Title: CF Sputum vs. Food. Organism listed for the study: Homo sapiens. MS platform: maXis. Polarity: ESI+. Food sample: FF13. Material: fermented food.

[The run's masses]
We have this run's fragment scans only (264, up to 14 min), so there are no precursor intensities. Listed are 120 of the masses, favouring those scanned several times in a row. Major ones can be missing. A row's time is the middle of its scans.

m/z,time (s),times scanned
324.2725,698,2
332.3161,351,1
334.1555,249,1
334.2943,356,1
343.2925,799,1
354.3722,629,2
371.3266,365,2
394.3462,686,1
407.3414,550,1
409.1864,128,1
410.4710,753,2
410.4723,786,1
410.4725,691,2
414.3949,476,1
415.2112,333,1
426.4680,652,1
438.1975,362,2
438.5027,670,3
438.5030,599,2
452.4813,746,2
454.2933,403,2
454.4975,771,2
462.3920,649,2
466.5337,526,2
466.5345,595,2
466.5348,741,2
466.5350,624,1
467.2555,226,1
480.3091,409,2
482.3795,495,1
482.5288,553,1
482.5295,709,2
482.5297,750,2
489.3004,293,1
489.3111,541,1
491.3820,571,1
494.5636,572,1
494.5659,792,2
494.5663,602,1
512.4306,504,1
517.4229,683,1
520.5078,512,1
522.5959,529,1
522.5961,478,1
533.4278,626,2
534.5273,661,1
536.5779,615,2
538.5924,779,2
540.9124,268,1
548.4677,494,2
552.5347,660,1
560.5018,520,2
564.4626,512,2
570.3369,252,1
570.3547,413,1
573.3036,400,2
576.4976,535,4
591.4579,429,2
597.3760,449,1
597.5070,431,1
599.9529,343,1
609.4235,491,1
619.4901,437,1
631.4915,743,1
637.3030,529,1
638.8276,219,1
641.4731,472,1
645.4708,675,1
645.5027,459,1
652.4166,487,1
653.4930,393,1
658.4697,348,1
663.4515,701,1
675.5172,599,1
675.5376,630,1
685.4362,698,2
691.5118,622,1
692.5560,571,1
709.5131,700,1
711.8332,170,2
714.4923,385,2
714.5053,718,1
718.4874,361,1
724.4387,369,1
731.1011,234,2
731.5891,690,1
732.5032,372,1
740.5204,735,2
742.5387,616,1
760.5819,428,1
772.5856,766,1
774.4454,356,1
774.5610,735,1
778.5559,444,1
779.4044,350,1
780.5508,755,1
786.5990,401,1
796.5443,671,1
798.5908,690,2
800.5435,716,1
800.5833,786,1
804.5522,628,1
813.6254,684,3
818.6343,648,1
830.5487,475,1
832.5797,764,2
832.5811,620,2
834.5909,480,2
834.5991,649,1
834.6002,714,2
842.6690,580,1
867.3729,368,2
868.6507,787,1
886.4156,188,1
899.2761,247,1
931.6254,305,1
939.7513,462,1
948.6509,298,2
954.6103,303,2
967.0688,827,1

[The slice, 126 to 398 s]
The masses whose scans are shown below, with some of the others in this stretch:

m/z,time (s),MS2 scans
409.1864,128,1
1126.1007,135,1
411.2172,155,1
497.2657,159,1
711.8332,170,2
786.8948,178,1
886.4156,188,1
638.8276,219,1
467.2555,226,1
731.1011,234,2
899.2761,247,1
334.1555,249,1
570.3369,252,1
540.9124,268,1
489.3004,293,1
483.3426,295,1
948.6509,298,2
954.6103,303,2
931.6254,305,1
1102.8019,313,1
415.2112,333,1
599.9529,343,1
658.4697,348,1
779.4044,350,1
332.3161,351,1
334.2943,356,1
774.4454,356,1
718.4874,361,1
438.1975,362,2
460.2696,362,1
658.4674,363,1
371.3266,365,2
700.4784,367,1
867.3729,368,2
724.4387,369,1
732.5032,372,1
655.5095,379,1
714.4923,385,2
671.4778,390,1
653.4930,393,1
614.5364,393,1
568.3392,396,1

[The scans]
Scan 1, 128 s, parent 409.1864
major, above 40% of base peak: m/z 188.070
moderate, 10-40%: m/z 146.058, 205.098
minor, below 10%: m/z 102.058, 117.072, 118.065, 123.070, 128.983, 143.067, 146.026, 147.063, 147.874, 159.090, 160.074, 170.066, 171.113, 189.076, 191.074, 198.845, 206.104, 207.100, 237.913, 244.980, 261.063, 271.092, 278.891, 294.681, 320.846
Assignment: Likely formula C22H24N4O4 ([M+H]+, ion C22H25N4O4+).
Annotated peaks: 118.065: C8H8N+; 171.113: C8H15N2O2+; 188.070: C11H10NO2+; 205.098: C11H13N2O2+

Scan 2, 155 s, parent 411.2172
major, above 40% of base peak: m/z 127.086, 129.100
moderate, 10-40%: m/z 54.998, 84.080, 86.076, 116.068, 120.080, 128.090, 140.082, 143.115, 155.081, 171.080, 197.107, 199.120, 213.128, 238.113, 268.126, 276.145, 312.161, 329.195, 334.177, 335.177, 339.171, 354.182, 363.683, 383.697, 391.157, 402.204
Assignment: Small ions: 140.082 C6H10N3O+, 120.080 C8H10N+, 84.080 C5H10N+.

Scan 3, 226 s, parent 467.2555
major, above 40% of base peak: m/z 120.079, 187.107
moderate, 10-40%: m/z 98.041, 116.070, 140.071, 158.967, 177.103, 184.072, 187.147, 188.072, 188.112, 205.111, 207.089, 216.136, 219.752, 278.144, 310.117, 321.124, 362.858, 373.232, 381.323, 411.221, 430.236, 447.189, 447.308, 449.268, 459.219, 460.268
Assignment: Small ions: 140.071 C7H10NO2+, 116.070 C5H10NO2+.

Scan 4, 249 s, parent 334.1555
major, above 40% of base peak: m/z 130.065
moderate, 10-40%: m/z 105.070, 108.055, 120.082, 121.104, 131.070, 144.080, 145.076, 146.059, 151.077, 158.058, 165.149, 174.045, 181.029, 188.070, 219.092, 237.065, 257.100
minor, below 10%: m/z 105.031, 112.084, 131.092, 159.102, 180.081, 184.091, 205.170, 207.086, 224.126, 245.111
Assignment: Tentative composition C20H20N3O2+.
Annotated peaks: 105.070: C8H9+; 108.055: C5H6N3+; 130.065: C9H8N+; 145.076: C9H9N2+; 146.059: C9H8NO+; 180.081: C13H10N+; 188.070: C11H10NO2+; 219.092: C15H11N2+

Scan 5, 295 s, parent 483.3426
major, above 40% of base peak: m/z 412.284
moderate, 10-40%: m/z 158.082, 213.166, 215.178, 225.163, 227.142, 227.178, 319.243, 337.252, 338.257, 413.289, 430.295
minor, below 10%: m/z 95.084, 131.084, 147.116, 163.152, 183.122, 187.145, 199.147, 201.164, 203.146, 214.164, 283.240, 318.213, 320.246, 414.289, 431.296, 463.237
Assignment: [M+NH4]+ of C26H43NO6; probably glycocholic acid, CC(CCC(=O)NCC(=O)O)C1CCC2C3C(O)CC4CC(O)CCC4(C)C3CC(O)C12C or a near isomer.
Annotated peaks: 147.116: C11H15+; 158.082: C7H12NO3+; 187.145: C9H19N2O2+; 201.164: C15H21+; 225.163: C17H21+; 283.240: C16H31N2O2+; 319.243: C24H31+; 337.252: C24H33O+; 338.257: C19H34N2O3+•; 412.284: C26H38NO3+; 430.295: C26H40NO4+ (2 H2O + NH3 lost)
Possible structures for C26H43NO6 [M+NH4]+ (probability): glycocholic acid, CC(CCC(=O)NCC(=O)O)C1CCC2C3C(O)CC4CC(O)CCC4(C)C3CC(O)C12C (11%); CC(CCC(=O)NCC(=O)O)C1CCC2C3CC(O)C4CC(O)CCC4(C)C3CC(O)C12C (10%); CC(CCC(=O)NCC(=O)O)C1CCC2C3CC(O)C4C(O)CCCC4(C)C3CC(O)C12C (9%); glycohyocholic acid, CC(CCC(=O)NCC(=O)O)C1CCC2C3C(O)C(O)C4CC(O)CCC4(C)C3CCC12C (5%); CC(CCC(=O)NCOC=O)C1CCC2C3C(O)CC4CC(O)CCC4(C)C3CC(O)C12C (4%); other (61%)

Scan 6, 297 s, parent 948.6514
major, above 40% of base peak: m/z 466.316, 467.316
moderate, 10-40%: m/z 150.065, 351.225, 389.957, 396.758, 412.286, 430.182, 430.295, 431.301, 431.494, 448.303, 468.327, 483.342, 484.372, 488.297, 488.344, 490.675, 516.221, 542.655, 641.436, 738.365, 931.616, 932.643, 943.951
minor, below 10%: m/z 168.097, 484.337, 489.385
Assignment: Appears at about the same time as scan 5, and the two masses fit one molecule, C26H43NO6, as [M+NH4]+ there and [2M+NH4]+ here. The ion is then C52H90N3O12+.
Annotated peaks: 412.286: C26H38NO3+; 430.295: C26H40NO4+; 466.316: C26H44NO6+; 467.316: C30H43O4+; 483.342: C26H47N2O6+; 484.337: C25H46N3O6+; 484.372: C35H48O+•; 489.385: C33H49N2O+; 516.221: C22H34N3O11+; 641.436: C34H61N2O9+

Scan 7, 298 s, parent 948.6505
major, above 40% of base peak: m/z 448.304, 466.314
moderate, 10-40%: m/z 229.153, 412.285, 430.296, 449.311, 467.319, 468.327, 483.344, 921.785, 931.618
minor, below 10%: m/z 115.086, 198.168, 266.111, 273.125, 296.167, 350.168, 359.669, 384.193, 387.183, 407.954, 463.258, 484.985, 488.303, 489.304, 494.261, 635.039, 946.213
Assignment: Elutes with scan 5, and the two masses fit one molecule, C26H43NO6, as [M+NH4]+ there and [2M+NH4]+ here. That would make the ion C52H90N3O12+.
Annotated peaks: 115.086: C5H11N2O+; 273.125: C15H17N2O3+; 384.193: C21H26N3O4+; 412.285: C26H38NO3+; 430.296: C26H40NO4+; 449.311: C23H45O8+; 463.258: C28H35N2O4+; 466.314: C21H44N3O8+; 483.344: C26H47N2O6+; 488.303: C28H42NO6+; 489.304: C20H45N2O11+

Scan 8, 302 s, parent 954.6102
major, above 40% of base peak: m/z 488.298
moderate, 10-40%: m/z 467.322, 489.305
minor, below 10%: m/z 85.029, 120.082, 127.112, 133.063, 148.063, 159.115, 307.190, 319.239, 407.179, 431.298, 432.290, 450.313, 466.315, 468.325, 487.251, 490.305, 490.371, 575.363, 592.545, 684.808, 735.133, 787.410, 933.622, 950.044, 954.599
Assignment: Ion formula C52H86N2NaO12+; adduct and structure open. What was isolated is the M+1 isotope of that ion.

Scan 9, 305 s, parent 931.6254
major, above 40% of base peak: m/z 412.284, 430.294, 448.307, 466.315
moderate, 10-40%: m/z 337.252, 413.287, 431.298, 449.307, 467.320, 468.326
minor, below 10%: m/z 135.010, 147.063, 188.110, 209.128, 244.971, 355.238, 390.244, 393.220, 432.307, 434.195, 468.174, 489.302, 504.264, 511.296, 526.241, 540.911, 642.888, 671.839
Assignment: Ion formula C52H87N2O12+; adduct and structure open. Likely class: Steroids and steroid derivatives.
Annotated peaks: 209.128: C11H17N2O2+; 337.252: C24H33O+; 355.238: C22H31N2O2+; 390.244: C26H32NO2+; 393.220: C29H29O+; 412.284: C26H38NO3+; 430.294: C26H40NO4+; 448.307: C26H42NO5+; 466.315: C26H44NO6+; 468.326: C33H42NO+; 511.296: C33H39N2O3+

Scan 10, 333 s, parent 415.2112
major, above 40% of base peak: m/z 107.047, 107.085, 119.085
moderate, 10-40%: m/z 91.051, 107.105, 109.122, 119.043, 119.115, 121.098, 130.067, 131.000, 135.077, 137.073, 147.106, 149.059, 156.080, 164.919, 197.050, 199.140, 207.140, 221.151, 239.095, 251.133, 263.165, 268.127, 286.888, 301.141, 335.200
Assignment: Tentative composition C24H31O6+. This ion alone may not settle the call. Some main peaks are unassigned, so the spectrum may be mixed.

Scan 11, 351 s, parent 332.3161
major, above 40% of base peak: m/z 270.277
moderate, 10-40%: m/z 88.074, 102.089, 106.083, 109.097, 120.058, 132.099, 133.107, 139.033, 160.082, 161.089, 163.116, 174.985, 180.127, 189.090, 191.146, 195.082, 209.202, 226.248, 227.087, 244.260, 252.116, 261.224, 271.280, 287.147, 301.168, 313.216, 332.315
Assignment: Ion formula C19H42NO3+; adduct and structure open. A better scan would help confirm this. Some main peaks are unassigned, so the spectrum may be mixed.

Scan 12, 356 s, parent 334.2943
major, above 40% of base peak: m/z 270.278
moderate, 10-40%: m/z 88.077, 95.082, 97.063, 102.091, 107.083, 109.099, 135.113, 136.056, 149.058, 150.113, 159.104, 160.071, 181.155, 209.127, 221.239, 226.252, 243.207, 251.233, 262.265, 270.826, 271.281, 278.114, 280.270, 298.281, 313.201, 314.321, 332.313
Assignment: Neutral losses: CH2O2 + H2O to 270.278. Small ions: 150.113 C6H16NO3+.

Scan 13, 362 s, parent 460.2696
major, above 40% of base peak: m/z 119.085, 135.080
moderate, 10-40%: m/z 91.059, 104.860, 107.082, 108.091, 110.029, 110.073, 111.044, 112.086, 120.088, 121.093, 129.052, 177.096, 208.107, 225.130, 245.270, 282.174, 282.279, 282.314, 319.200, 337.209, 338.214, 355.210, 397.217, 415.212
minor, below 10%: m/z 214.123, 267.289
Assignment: Tentative composition C26H38NO6+.

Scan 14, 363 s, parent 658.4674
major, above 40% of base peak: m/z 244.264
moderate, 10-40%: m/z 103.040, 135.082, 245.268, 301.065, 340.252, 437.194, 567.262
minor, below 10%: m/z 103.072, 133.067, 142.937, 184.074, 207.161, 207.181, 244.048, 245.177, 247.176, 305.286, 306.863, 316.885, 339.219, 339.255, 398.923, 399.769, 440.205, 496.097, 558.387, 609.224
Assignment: Small ions: 103.040 C4H7O3+.

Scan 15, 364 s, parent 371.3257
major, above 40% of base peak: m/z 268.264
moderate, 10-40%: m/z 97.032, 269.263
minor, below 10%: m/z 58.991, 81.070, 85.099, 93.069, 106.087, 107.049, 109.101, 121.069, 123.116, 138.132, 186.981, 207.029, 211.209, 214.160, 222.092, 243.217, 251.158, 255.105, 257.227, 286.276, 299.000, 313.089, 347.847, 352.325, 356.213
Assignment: Tentative composition C21H43N2O3+.
Annotated peaks: 81.070: C6H9+; 93.069: C7H9+; 106.087: C4H12NO2+; 107.049: C7H7O+; 109.101: C8H13+; 123.116: C9H15+; 257.227: C19H29+; 268.264: C17H34NO+; 286.276: C17H36NO2+ (C4H7NO lost)

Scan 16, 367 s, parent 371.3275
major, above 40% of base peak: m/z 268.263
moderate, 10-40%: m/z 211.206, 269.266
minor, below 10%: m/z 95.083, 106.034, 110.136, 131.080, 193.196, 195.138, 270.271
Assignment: Ion formula C21H43N2O3+; adduct and structure open. A better scan would help confirm this.
Annotated peaks: 211.206: C14H27O+; 268.263: C17H34NO+

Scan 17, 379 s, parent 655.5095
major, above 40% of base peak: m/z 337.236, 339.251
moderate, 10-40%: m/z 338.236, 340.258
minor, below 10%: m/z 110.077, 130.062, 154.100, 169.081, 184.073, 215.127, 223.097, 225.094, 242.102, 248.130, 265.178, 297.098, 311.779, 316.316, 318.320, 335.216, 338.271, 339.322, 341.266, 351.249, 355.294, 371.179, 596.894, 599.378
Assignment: Tentative composition C36H72NaO8+. A better scan would help confirm this.
Annotated peaks: 215.127: C9H20NaO4+; 223.097: C12H15O4+; 337.236: C18H34NaO4+; 339.251: C18H36NaO4+; 341.266: C18H38NaO4+

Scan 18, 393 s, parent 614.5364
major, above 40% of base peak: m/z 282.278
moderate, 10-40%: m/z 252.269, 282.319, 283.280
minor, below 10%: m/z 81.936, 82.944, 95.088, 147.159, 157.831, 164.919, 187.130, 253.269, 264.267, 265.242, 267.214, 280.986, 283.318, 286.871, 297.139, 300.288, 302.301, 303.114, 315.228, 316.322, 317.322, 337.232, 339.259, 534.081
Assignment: Ion formula C36H72NO6+; adduct and structure open.

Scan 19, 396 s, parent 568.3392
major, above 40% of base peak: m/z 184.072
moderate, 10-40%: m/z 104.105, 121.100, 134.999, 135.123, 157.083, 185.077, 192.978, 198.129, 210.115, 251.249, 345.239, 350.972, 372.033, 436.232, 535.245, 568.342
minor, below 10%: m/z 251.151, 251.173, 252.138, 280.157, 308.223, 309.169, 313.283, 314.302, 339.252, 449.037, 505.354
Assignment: Ion formula C30H51NO7P+; adduct and structure open. A better scan would help confirm this.

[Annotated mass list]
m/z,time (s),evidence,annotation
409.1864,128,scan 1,probably C22H24N4O4 [M+H]+
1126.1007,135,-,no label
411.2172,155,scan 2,no label
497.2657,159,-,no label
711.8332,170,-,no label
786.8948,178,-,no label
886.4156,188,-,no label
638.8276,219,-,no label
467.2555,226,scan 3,no label
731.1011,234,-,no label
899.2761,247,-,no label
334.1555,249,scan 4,tentatively C20H20N3O2+
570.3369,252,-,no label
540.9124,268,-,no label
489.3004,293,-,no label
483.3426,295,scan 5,"likely glycocholic acid or an isomer, C26H43NO6 [M+NH4]+"
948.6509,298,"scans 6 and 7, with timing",probably [2M+NH4]+ of the molecule that gives 483.3426 (likely glycocholic acid or an isomer)
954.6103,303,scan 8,perhaps an isotope peak of C52H86N2NaO12+
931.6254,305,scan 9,C52H87N2O12+
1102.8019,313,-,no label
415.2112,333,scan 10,tentatively C24H31O6+ (the spectrum may be mixed)
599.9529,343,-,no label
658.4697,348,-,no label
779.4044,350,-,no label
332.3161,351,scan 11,probably C19H42NO3+ (the spectrum may be mixed)
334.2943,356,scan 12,no label
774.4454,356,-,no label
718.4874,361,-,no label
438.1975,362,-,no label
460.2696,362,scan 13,tentatively C26H38NO6+
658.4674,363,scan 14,no label
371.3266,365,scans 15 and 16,tentatively C21H43N2O3+
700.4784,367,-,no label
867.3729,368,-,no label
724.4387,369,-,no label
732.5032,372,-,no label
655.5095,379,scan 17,tentatively C36H72NaO8+
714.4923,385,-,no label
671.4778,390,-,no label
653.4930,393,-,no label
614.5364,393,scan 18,probably C36H72NO6+
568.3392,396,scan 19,probably C30H51NO7P+

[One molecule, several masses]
- At 295 s, 2 masses probably come from one molecule, likely glycocholic acid or an isomer (C26H43NO6): 483.3426 [M+NH4]+ and 948.6509 [2M+NH4]+.